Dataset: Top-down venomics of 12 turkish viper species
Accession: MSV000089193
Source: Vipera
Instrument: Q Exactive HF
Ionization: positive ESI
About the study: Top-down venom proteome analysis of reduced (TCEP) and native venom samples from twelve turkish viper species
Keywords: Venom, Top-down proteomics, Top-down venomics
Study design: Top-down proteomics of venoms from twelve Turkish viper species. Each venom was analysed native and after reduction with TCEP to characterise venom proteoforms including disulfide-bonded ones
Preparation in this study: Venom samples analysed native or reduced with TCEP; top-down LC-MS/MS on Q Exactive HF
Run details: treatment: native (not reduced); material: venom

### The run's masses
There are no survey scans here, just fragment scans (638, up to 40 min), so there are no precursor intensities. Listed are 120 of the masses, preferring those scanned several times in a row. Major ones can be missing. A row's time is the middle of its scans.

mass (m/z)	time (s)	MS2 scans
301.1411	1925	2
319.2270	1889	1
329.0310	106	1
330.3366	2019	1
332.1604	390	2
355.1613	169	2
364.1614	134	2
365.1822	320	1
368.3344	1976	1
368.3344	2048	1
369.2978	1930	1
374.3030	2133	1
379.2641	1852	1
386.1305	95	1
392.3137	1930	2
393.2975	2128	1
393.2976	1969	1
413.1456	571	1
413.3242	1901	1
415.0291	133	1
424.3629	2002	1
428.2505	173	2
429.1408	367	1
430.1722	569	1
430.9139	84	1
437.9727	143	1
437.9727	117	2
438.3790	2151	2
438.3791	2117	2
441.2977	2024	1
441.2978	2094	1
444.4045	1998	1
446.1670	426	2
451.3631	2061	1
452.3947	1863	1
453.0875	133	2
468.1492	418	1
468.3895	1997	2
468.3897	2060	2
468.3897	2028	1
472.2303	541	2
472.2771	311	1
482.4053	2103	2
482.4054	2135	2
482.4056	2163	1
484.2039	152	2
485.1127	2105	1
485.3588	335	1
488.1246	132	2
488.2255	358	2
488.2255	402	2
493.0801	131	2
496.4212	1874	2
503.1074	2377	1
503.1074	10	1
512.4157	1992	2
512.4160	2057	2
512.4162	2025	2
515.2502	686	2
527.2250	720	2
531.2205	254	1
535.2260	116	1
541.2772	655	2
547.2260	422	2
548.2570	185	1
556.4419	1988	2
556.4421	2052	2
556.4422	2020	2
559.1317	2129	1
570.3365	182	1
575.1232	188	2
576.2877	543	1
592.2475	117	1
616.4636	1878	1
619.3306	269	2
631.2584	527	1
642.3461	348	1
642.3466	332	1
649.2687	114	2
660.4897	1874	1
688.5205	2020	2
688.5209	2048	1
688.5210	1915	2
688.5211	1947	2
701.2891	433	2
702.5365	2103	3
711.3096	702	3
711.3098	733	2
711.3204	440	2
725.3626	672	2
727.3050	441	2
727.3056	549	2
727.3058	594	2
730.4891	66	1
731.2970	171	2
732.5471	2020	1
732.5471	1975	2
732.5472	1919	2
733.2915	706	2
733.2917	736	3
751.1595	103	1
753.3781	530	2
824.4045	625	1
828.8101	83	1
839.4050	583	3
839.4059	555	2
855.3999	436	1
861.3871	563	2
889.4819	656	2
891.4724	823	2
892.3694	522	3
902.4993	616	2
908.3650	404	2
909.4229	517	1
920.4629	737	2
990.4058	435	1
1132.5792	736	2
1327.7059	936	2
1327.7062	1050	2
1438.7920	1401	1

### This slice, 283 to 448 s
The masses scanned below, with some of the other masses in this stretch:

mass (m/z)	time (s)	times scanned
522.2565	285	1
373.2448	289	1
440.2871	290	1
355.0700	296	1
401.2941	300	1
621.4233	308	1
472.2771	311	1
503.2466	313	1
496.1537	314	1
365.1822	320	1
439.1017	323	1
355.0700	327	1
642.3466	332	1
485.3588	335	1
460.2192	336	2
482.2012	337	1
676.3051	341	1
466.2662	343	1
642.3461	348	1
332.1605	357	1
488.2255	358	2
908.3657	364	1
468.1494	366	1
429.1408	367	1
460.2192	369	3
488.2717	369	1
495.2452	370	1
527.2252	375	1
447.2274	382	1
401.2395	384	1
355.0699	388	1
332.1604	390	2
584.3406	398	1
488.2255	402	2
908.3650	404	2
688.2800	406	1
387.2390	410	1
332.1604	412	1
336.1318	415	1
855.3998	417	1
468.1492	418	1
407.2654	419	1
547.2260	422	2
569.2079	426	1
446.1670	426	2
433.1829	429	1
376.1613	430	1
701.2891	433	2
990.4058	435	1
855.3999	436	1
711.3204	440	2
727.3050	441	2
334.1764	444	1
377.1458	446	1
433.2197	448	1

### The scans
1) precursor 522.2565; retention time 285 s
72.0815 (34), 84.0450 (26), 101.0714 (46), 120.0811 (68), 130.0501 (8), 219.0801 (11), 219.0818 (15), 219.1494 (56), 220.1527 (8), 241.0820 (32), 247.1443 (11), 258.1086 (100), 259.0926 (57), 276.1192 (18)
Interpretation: By mass alone: 130.0501 C5H8NO3+, 120.0811 C8H10N+, 101.0714 C4H9N2O+, 84.0450 C4H6NO+, 72.0815 C4H10N+. Commonly read as 120.0811 (phenylalanine immonium), 84.0450 (glutamate or glutamine fragment), though other structures fit.

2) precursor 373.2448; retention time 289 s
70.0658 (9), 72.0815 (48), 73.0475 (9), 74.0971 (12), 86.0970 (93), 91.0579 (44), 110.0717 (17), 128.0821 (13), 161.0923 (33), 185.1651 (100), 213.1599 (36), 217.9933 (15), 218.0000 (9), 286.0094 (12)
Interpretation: Ion C17H33N4O5+, likely [M+H]+ of C17H32N4O5; structure open.
Candidates for C17H32N4O5 [M+H]+, with the chance of each: CCC(C)C(NC(=O)C(N)C(C)C)C(=O)NC(C)C(=O)NC(C)C(=O)O (in silico) 0.15; other 0.85
Peak assignments: m/z 70.0658 C4H8N+; m/z 72.0815 C4H10N+; m/z 74.0971 C4H12N+; m/z 86.0970 C5H12N+; m/z 110.0717 C5H8N3+; m/z 128.0821 C5H10N3O+; m/z 161.0923 C6H13N2O3+; m/z 185.1651 C10H21N2O+; m/z 213.1599 C11H21N2O2+

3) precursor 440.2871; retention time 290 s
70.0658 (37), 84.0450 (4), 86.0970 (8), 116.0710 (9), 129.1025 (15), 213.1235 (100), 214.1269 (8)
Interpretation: Ion C21H38N5O5+, likely [M+H]+ of C21H37N5O5; structure open. Class: Polypeptides.
Candidates for C21H37N5O5 [M+H]+, with the chance of each: CC(C)C(NC(=O)C(N)CCCCN)C(=O)N1CCCC1C(=O)N1CCCC1C(=O)O (in silico) 0.16; other 0.84
Peak assignments: m/z 70.0658 C4H8N+; m/z 84.0450 C4H6NO+; m/z 86.0970 C5H12N+; m/z 116.0710 C5H10NO2+; m/z 129.1025 C6H13N2O+; m/z 213.1235 C10H17N2O3+

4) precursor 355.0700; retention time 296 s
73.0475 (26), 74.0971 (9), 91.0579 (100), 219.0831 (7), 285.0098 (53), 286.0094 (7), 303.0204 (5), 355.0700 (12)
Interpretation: Reads as siloxane background ion.

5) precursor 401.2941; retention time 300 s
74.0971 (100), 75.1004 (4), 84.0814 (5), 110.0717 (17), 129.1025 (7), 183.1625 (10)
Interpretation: By mass alone: 129.1025 C6H13N2O+, 110.0717 C5H8N3+, 84.0814 C5H10N+, 74.0971 C4H12N+. Commonly read as 110.0717 (histidine immonium), though other structures fit.

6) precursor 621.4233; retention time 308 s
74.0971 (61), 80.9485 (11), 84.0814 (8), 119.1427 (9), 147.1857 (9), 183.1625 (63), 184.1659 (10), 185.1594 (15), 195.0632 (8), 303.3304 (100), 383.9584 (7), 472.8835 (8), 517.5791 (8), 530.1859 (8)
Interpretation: By mass alone: 84.0814 C5H10N+, 74.0971 C4H12N+.

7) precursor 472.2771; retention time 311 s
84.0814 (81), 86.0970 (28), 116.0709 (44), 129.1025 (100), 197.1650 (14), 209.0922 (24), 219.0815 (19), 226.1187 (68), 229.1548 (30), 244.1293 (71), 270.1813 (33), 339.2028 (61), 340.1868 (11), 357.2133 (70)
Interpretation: Ion C21H38N5O7+, likely [M+H]+ of C21H37N5O7; structure open.
Peak assignments: m/z 84.0814 C5H10N+; m/z 86.0970 C5H12N+; m/z 116.0709 C5H10NO2+; m/z 129.1025 C6H13N2O+; m/z 197.1650 C11H21N2O+; m/z 209.0922 C10H13N2O3+; m/z 219.0815 C16H11O+; m/z 226.1187 C10H16N3O3+; m/z 229.1548 C11H21N2O3+; m/z 244.1293 C10H18N3O4+; m/z 270.1813 C13H24N3O3+; m/z 339.2028 C16H27N4O4+; m/z 340.1868 C16H26N3O5+; m/z 357.2133 C16H29N4O5+

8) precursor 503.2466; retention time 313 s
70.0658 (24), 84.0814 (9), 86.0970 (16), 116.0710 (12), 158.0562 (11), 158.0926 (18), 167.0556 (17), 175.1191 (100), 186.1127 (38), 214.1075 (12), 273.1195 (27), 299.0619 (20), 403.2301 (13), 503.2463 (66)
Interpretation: By mass alone: 158.0926 C6H12N3O2+, 116.0710 C5H10NO2+, 86.0970 C5H12N+, 84.0814 C5H10N+, 70.0658 C4H8N+. Commonly read as 86.0970 (leucine or isoleucine immonium), 70.0658 (proline immonium), though other structures fit.

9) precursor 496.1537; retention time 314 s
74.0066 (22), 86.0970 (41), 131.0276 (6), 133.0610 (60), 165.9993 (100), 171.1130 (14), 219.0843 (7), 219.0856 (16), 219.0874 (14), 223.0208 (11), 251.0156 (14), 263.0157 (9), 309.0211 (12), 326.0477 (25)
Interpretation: By mass alone: 86.0970 C5H12N+. Commonly read as 86.0970 (leucine or isoleucine immonium), though other structures fit.

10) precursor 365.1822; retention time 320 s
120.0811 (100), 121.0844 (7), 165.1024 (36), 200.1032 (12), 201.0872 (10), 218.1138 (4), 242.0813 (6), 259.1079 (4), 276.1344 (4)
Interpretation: [M+H]+ of C17H24N4O5; a weak lead is Phe-Gln-Ala, CC(NC(=O)C(CCC(N)=O)NC(=O)C(N)Cc1ccccc1)C(=O)O or something close to it.
Peak assignments: m/z 120.0811 C8H10N+; m/z 165.1024 C9H13N2O+; m/z 200.1032 C8H14N3O3+; m/z 201.0872 C8H13N2O4+; m/z 218.1138 C8H16N3O4+; m/z 242.0813 C14H12NO3+; m/z 259.1079 C14H15N2O3+; m/z 276.1344 C14H18N3O3+ (loss of C3H7NO2)

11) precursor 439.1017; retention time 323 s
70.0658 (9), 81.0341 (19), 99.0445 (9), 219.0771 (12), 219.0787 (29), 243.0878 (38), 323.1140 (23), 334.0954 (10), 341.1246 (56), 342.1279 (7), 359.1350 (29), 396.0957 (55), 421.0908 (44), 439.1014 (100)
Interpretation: Ion C17H20N4O8P+, likely [M+H]+ of C17H19N4O8P; structure open. Class: Pteridines and derivatives.
Candidates, with the chance of each: Cc1cc2nc3c(O)nc(=O)nc-3n(CC(O)C(O)C3COP(=O)(O)O3)c2cc1C as [M+H]+ 0.14; flavin mononucleotide, Cc1cc2nc3c(O)nc(=O)nc-3n(CC(O)C(O)C(O)COP(=O)(O)O)c2cc1C as [M+H-H2O]+ 0.04; other 0.82
Peak assignments: m/z 70.0658 C4H8N+; m/z 81.0341 C5H5O+; m/z 99.0445 C5H7O2+; m/z 219.0771 C11H11N2O3+; m/z 219.0787 C9H16O4P+; m/z 334.0954 C15H17N3O4P+; m/z 341.1246 C17H17N4O4+ (loss of H3PO4); m/z 359.1350 C17H19N4O5+ (loss of HPO3); m/z 396.0957 C16H19N3O7P+ (loss of HNCO); m/z 421.0908 C17H18N4O7P+ (loss of H2O); m/z 439.1014 precursor

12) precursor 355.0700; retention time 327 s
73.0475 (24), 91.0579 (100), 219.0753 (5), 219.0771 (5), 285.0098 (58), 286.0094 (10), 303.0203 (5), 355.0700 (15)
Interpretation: Reads as siloxane background ion.

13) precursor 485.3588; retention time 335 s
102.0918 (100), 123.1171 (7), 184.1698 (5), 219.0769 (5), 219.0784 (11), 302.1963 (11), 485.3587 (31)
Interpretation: Likely CC1(C)CC(OC(=O)CCC(=O)OC2CC(C)(C)N(CCO)C(C)(C)C2)CC(C)(C)N1CCO (C26H48N2O6, [M+H]+).
Candidates for C26H48N2O6 [M+H]+, with the chance of each: CC1(C)CC(OC(=O)CCC(=O)OC2CC(C)(C)N(CCO)C(C)(C)C2)CC(C)(C)N1CCO 0.71; CCON1C(C)(C)CC(OC(=O)CCC(=O)OC2CC(C)(C)N(OCC)C(C)(C)C2)CC1(C)C 0.04; other 0.25
Peak assignments: m/z 102.0918 C5H12NO+; m/z 123.1171 C9H15+; m/z 184.1698 C11H22NO+ (*C1CC(C)(C)N(CCO)C(C)(C)C1); m/z 219.0769 C11H11N2O3+; m/z 302.1963 C15H28NO5+ (*OC(=O)CCC(=O)OC1CC(C)(C)N(CCO)C(C)(C)C1); m/z 485.3587 precursor

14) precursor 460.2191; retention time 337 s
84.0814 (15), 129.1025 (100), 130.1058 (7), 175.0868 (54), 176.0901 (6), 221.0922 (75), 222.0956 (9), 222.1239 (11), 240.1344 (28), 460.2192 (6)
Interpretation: The ion is C22H30N5O6+.
Peak assignments: m/z 84.0814 C5H10N+; m/z 129.1025 C6H13N2O+; m/z 175.0868 C10H11N2O+; m/z 221.0922 C11H13N2O3+; m/z 222.1239 C11H16N3O2+; m/z 240.1344 C11H18N3O3+; m/z 460.2192 precursor

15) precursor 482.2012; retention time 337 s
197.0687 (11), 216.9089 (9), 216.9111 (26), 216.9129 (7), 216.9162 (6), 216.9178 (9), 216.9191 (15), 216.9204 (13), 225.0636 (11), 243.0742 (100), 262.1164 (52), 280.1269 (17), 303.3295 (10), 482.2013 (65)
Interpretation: Ion C22H29N5NaO6+, likely [M+Na]+ of C22H29N5O6; structure open.
Candidates for C22H29N5O6 [M+Na]+, with the chance of each: NCCCCC(NC(=O)C1CCC(=O)N1)C(=O)NC(Cc1c[nH]c2ccc(O)cc12)C(=O)O (in silico) 0.22; other 0.78
Peak assignments: m/z 197.0687 C10H10N2NaO+; m/z 243.0742 C11H12N2NaO3+; m/z 482.2013 precursor

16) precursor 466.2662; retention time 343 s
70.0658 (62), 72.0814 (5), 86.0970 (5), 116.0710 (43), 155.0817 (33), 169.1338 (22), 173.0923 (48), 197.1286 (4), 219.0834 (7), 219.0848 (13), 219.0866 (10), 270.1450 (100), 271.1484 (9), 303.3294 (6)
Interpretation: Ion C22H36N5O6+, likely [M+H]+ of C22H35N5O6; structure open.
Candidates for C22H35N5O6 [M+H]+, with the chance of each: CC(C)C(NC(=O)C1CCCN1)C(=O)NCC(=O)N1CCCC1C(=O)N1CCCC1C(=O)O (in silico) 0.13; other 0.87
Peak assignments: m/z 70.0658 C4H8N+; m/z 72.0814 C4H10N+; m/z 86.0970 C5H12N+; m/z 116.0710 C5H10NO2+; m/z 155.0817 C7H11N2O2+; m/z 169.1338 C9H17N2O+; m/z 173.0923 C7H13N2O3+; m/z 197.1286 C10H17N2O2+; m/z 219.0866 C9H15O6+; m/z 270.1450 C12H20N3O4+

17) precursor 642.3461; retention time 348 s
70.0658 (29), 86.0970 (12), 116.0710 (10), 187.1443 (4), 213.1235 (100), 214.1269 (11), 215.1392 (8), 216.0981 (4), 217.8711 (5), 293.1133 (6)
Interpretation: Ion formula probably C28H48N7O10+.
Peak assignments: m/z 70.0658 C4H8N+; m/z 86.0970 C5H12N+; m/z 116.0710 C5H10NO2+; m/z 187.1443 C9H19N2O2+; m/z 213.1235 C10H17N2O3+; m/z 215.1392 C10H19N2O3+; m/z 216.0981 C8H14N3O4+; m/z 293.1133 C14H17N2O5+

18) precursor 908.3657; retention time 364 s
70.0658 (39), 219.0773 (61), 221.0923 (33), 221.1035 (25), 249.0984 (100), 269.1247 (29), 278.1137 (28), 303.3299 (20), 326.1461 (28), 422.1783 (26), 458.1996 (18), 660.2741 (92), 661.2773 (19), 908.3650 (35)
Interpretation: By mass alone: 70.0658 C4H8N+. Commonly read as 70.0658 (proline immonium), though other structures fit.

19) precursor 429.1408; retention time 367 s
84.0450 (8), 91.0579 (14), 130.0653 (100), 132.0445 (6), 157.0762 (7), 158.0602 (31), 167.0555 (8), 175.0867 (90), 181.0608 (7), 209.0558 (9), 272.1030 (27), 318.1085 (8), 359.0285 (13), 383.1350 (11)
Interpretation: Formula candidates: C20H21N4O7+, score 0.59. The first would be C20H20N4O7 as [M+H]+. Assuming C20H21N4O7+: assigned ions: 383.1350 C19H19N4O5+, 318.1085 C15H16N3O5+, 272.1030 C14H14N3O3+, 209.0558 C9H9N2O4+, 181.0608 C8H9N2O3+, 175.0867 C10H11N2O+, 167.0555 C5H11O6+, 158.0602 C10H8NO+, 157.0762 C10H9N2+, 132.0445 C8H6NO+, 130.0653 C9H8N+, 84.0450 C4H6NO+.

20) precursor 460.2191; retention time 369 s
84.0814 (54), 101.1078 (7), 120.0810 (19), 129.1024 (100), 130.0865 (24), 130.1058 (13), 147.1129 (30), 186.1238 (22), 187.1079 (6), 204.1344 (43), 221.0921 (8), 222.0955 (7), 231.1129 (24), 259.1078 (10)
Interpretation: Ion C22H30N5O6+, likely [M+H]+ of C22H29N5O6; structure open. A better scan would help confirm this.
Candidates for C22H29N5O6 [M+H]+, with the chance of each: NCCCCC(NC(=O)C1CCC(=O)N1)C(=O)NC(Cc1c[nH]c2ccc(O)cc12)C(=O)O (in silico) 0.13; other 0.87
Peak assignments: m/z 84.0814 C5H10N+; m/z 101.1078 C5H13N2+; m/z 120.0810 C8H10N+; m/z 129.1024 C6H13N2O+; m/z 130.0865 C6H12NO2+; m/z 147.1129 C6H15N2O2+; m/z 186.1238 C8H16N3O2+; m/z 187.1079 C8H15N2O3+; m/z 204.1344 C8H18N3O3+; m/z 221.0921 C11H13N2O3+; m/z 231.1129 C13H15N2O2+; m/z 259.1078 C14H15N2O3+

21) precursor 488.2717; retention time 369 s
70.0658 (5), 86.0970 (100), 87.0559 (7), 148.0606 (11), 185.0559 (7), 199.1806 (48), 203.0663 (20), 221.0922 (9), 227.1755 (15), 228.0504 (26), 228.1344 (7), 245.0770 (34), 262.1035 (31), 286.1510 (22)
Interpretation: Ion C21H38N5O8+, likely [M+H]+ of C21H37N5O8; structure open. Class: Polypeptides.
Peak assignments: m/z 70.0658 C4H8N+; m/z 86.0970 C5H12N+; m/z 87.0559 C3H7N2O+; m/z 148.0606 C5H10NO4+; m/z 185.0559 C7H9N2O4+; m/z 199.1806 C11H23N2O+; m/z 203.0663 C7H11N2O5+; m/z 221.0922 C11H13N2O3+; m/z 227.1755 C12H23N2O2+; m/z 228.0504 C9H10NO6+; m/z 228.1344 C10H18N3O3+; m/z 245.0770 C9H13N2O6+; m/z 262.1035 C9H16N3O6+

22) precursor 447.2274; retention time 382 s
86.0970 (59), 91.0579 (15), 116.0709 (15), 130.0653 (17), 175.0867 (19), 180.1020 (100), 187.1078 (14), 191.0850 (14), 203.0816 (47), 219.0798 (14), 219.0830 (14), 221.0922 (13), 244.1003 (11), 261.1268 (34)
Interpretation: By mass alone: 130.0653 C9H8N+, 116.0709 C5H10NO2+, 86.0970 C5H12N+. Commonly read as 130.0653 (indole methylene), 86.0970 (leucine or isoleucine immonium), though other structures fit. Formula candidates: C19H35N4O6S+, score 0.20.

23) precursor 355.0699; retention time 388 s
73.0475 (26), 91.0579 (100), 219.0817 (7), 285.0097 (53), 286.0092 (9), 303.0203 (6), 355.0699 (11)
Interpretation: Reads as siloxane background ion.

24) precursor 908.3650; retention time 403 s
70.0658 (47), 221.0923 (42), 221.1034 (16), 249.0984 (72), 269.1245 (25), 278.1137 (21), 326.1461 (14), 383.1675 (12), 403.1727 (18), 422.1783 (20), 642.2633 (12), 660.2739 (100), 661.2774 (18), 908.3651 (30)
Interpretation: By mass alone: 70.0658 C4H8N+. Commonly read as 70.0658 (proline immonium), though other structures fit.

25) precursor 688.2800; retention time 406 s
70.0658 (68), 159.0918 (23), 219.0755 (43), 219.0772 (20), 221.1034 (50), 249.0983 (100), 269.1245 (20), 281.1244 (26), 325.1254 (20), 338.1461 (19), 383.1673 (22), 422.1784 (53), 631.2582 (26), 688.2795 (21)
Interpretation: Ion formula probably C28H38N11O10+.
Peak assignments: m/z 70.0658 C4H8N+; m/z 159.0918 C10H11N2+; m/z 219.0772 C11H11N2O3+; m/z 631.2582 C26H35N10O9+ (loss of C2H3NO); m/z 688.2795 precursor

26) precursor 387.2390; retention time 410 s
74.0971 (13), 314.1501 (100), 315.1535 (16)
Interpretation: Ion formula probably C21H31N4O3+.
Peak assignments: m/z 74.0971 C4H12N+; m/z 314.1501 C17H20N3O3+ (loss of C4H11N)

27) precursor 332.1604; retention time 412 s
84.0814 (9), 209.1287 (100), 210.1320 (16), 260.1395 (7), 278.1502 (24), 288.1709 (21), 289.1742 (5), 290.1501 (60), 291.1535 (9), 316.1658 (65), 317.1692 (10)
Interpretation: Ion formula probably C17H22N3O4+.
Candidates for C17H21N3O4 [M+H]+, with the chance of each: CC(=O)NCC1CN(c2ccc3c(c2)N(C=O)CCCC3)C(=O)O1 0.10; CC(=O)NCC1CN(c2ccc3c(c2)CCCCN3C=O)C(=O)O1 0.04; other 0.86
Peak assignments: m/z 84.0814 C5H10N+; m/z 209.1287 C11H17N2O2+; m/z 260.1395 C14H18N3O2+ (loss of C3H4O2); m/z 278.1502 C14H20N3O3+ (loss of C3H2O); m/z 288.1709 C16H22N3O2+ (loss of CO2); m/z 290.1501 C15H20N3O3+ (loss of C2H2O)

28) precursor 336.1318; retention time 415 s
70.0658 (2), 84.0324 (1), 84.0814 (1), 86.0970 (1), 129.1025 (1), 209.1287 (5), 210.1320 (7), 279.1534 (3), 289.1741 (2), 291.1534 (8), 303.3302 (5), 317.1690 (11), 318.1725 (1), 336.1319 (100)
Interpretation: By mass alone: 129.1025 C6H13N2O+, 86.0970 C5H12N+, 84.0814 C5H10N+, 70.0658 C4H8N+. Commonly read as 70.0658 (proline immonium), though other structures fit.

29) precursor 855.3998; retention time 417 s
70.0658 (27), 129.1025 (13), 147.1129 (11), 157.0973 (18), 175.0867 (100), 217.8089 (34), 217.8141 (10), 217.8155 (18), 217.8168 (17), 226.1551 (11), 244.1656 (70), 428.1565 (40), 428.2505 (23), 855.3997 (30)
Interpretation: Ion C39H55N10O12+, likely [M+H]+ of C39H54N10O12; structure open.
Candidates for C39H54N10O12 [M+H]+, with the chance of each: NCCCCC(NC(=O)C1CCCN1C(=O)C(CO)NC(=O)C1CCCN1C(=O)C(Cc1c[nH]c2ccc(O)cc12)NC(=O)C(CC(N)=O)NC(=O)C1CCC(=O)N1)C(=O)O (in silico) 0.12; other 0.88
Peak assignments: m/z 70.0658 C4H8N+; m/z 129.1025 C6H13N2O+; m/z 147.1129 C6H15N2O2+; m/z 157.0973 C7H13N2O2+; m/z 175.0867 C10H11N2O+; m/z 226.1551 C11H20N3O2+; m/z 244.1656 C11H22N3O3+; m/z 855.3997 precursor

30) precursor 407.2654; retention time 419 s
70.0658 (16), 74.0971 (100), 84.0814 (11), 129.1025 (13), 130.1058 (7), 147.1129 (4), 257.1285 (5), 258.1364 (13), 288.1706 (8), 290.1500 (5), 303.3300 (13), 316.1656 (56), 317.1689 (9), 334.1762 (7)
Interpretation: Ion formula probably C21H35N4O4+.
Peak assignments: m/z 70.0658 C4H8N+; m/z 74.0971 C4H12N+; m/z 84.0814 C5H10N+; m/z 129.1025 C6H13N2O+; m/z 147.1129 C6H15N2O2+; m/z 258.1364 C15H18N2O2+•; m/z 288.1706 C16H22N3O2+; m/z 290.1500 C15H20N3O3+; m/z 334.1762 C17H24N3O4+ (loss of C4H11N)

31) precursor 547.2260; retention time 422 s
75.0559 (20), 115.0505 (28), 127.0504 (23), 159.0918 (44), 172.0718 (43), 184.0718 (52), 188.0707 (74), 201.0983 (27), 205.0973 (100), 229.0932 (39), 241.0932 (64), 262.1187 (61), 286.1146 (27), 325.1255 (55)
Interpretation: By mass alone: 172.0718 C6H10N3O3+, 159.0918 C10H11N2+, 127.0504 C5H7N2O2+, 115.0505 C4H7N2O2+, 75.0559 C2H7N2O+. Commonly read as 159.0918 (tryptophan immonium), though other structures fit. Formula candidates: C23H31N8O8+, score 0.29.

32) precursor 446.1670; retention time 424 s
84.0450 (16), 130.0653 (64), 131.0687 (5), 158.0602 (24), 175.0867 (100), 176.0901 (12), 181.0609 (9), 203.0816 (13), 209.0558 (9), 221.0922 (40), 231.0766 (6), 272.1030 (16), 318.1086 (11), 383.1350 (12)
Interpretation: Ion C20H24N5O7+, likely [M+H]+ of C20H23N5O7; structure open.
Candidates for C20H23N5O7 [M+H]+, with the chance of each: NC(=O)CC(NC(=O)C1CCC(=O)N1)C(=O)NC(Cc1c[nH]c2ccc(O)cc12)C(=O)O (in silico) 0.10; other 0.90
Peak assignments: m/z 84.0450 C4H6NO+; m/z 130.0653 C9H8N+; m/z 158.0602 C10H8NO+; m/z 175.0867 C10H11N2O+; m/z 181.0609 C8H9N2O3+; m/z 203.0816 C11H11N2O2+; m/z 209.0558 C9H9N2O4+; m/z 221.0922 C11H13N2O3+; m/z 231.0766 C12H11N2O3+; m/z 272.1030 C14H14N3O3+; m/z 318.1086 C15H16N3O5+; m/z 383.1350 C19H19N4O5+ (loss of CH5NO2)

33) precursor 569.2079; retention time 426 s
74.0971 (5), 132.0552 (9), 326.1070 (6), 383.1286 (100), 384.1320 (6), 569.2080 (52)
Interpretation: Ion C23H30N8NaO8+, likely [M+Na]+ of C23H30N8O8; structure open. This ion alone may not settle the call.
Peak assignments: m/z 74.0971 C4H12N+; m/z 383.1286 C12H20N6NaO7+; m/z 569.2080 precursor

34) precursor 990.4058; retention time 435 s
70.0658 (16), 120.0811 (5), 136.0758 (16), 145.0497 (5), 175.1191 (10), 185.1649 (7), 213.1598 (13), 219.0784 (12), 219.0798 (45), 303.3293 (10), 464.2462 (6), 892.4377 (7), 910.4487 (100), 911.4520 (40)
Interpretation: By mass alone: 136.0758 C8H10NO+, 120.0811 C8H10N+, 70.0658 C4H8N+. Commonly read as 136.0758 (tyrosine immonium), 70.0658 (proline immonium), though other structures fit.

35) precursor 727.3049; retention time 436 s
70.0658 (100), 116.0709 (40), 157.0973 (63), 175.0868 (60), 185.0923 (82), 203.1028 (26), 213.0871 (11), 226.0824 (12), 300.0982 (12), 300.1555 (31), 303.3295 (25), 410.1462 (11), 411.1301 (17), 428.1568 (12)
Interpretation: By mass alone: 157.0973 C7H13N2O2+, 116.0709 C5H10NO2+, 70.0658 C4H8N+. Commonly read as 70.0658 (proline immonium), though other structures fit. Formula candidates: C35H48N2NaO13+, score 0.12.

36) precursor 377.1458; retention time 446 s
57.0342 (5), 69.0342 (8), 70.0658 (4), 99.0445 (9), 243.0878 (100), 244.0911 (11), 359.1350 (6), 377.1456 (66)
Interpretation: [M+H]+, C17H20N4O6, Cc1cc2nc3c(=O)[nH]c(=O)nc-3n(CC(O)C(O)C(O)CO)c2cc1C, Riboflavin [level 2].
Peak assignments: m/z 57.0342 C3H5O+; m/z 69.0342 C4H5O+; m/z 99.0445 C5H7O2+; m/z 359.1350 C17H19N4O5+ (loss of H2O); m/z 377.1456 precursor

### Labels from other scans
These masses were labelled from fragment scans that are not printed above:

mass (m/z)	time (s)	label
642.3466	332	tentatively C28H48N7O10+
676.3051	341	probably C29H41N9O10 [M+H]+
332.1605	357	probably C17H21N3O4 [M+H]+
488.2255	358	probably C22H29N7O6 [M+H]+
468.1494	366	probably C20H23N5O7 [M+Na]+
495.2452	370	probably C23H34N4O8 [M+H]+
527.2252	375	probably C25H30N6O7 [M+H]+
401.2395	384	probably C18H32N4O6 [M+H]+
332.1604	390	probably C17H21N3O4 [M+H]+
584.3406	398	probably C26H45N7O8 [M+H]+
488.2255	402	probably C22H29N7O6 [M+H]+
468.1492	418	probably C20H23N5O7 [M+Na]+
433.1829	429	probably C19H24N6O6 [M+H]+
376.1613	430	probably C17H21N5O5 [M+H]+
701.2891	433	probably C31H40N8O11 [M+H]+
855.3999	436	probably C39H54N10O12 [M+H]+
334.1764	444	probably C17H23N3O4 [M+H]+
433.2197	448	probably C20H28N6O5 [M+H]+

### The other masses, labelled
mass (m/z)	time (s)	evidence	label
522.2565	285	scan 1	unknown
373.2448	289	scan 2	probably C17H32N4O5 [M+H]+
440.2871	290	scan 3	probably C21H37N5O5 [M+H]+
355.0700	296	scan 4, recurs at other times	probably a siloxane background ion (perhaps background, or a peak's tail)
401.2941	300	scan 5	unknown
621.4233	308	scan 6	unknown
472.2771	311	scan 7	probably C21H37N5O7 [M+H]+
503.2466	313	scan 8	unknown
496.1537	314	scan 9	unknown
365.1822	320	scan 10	tentatively Phe-Gln-Ala or an isomer, C17H24N4O5 [M+H]+
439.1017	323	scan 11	probably C17H19N4O8P [M+H]+
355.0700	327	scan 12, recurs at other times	probably a siloxane background ion (perhaps background, or a peak's tail)
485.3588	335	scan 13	likely CC1(C)CC(OC(=O)CCC(=O)OC2CC(C)(C)N(CCO)C(C)(C)C2)CC(C)(C)N1CCO, C26H48N2O6 [M+H]+, usually a lab contaminant
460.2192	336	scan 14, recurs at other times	C22H30N5O6+ (perhaps background, or a peak's tail)
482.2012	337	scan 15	probably C22H29N5O6 [M+Na]+
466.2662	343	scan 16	probably C22H35N5O6 [M+H]+
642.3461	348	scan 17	tentatively C28H48N7O10+
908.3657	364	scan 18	unknown
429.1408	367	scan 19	unknown
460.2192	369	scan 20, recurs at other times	probably C22H29N5O6 [M+H]+ (perhaps background, or a peak's tail)
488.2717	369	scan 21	probably C21H37N5O8 [M+H]+
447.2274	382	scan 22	unknown
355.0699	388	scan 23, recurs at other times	probably a siloxane background ion (perhaps background, or a peak's tail)
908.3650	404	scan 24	unknown
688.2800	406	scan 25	tentatively C28H38N11O10+
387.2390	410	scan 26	tentatively C21H31N4O3+
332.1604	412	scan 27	tentatively C17H22N3O4+
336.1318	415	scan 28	unknown
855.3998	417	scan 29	probably C39H54N10O12 [M+H]+
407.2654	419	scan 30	tentatively C21H35N4O4+
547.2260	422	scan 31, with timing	probably [M+H]+ of the molecule that gives 569.2079 (C23H30N8O8)
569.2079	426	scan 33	probably C23H30N8O8 [M+Na]+
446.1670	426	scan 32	probably C20H23N5O7 [M+H]+
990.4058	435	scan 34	unknown
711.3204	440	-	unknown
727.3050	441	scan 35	unknown
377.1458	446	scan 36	putatively Riboflavin, C17H20N4O6 [M+H]+

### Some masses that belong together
- At 426 s, 2 masses probably come from one molecule, C23H30N8O8: 569.2079 [M+Na]+ and 547.2260 [M+H]+.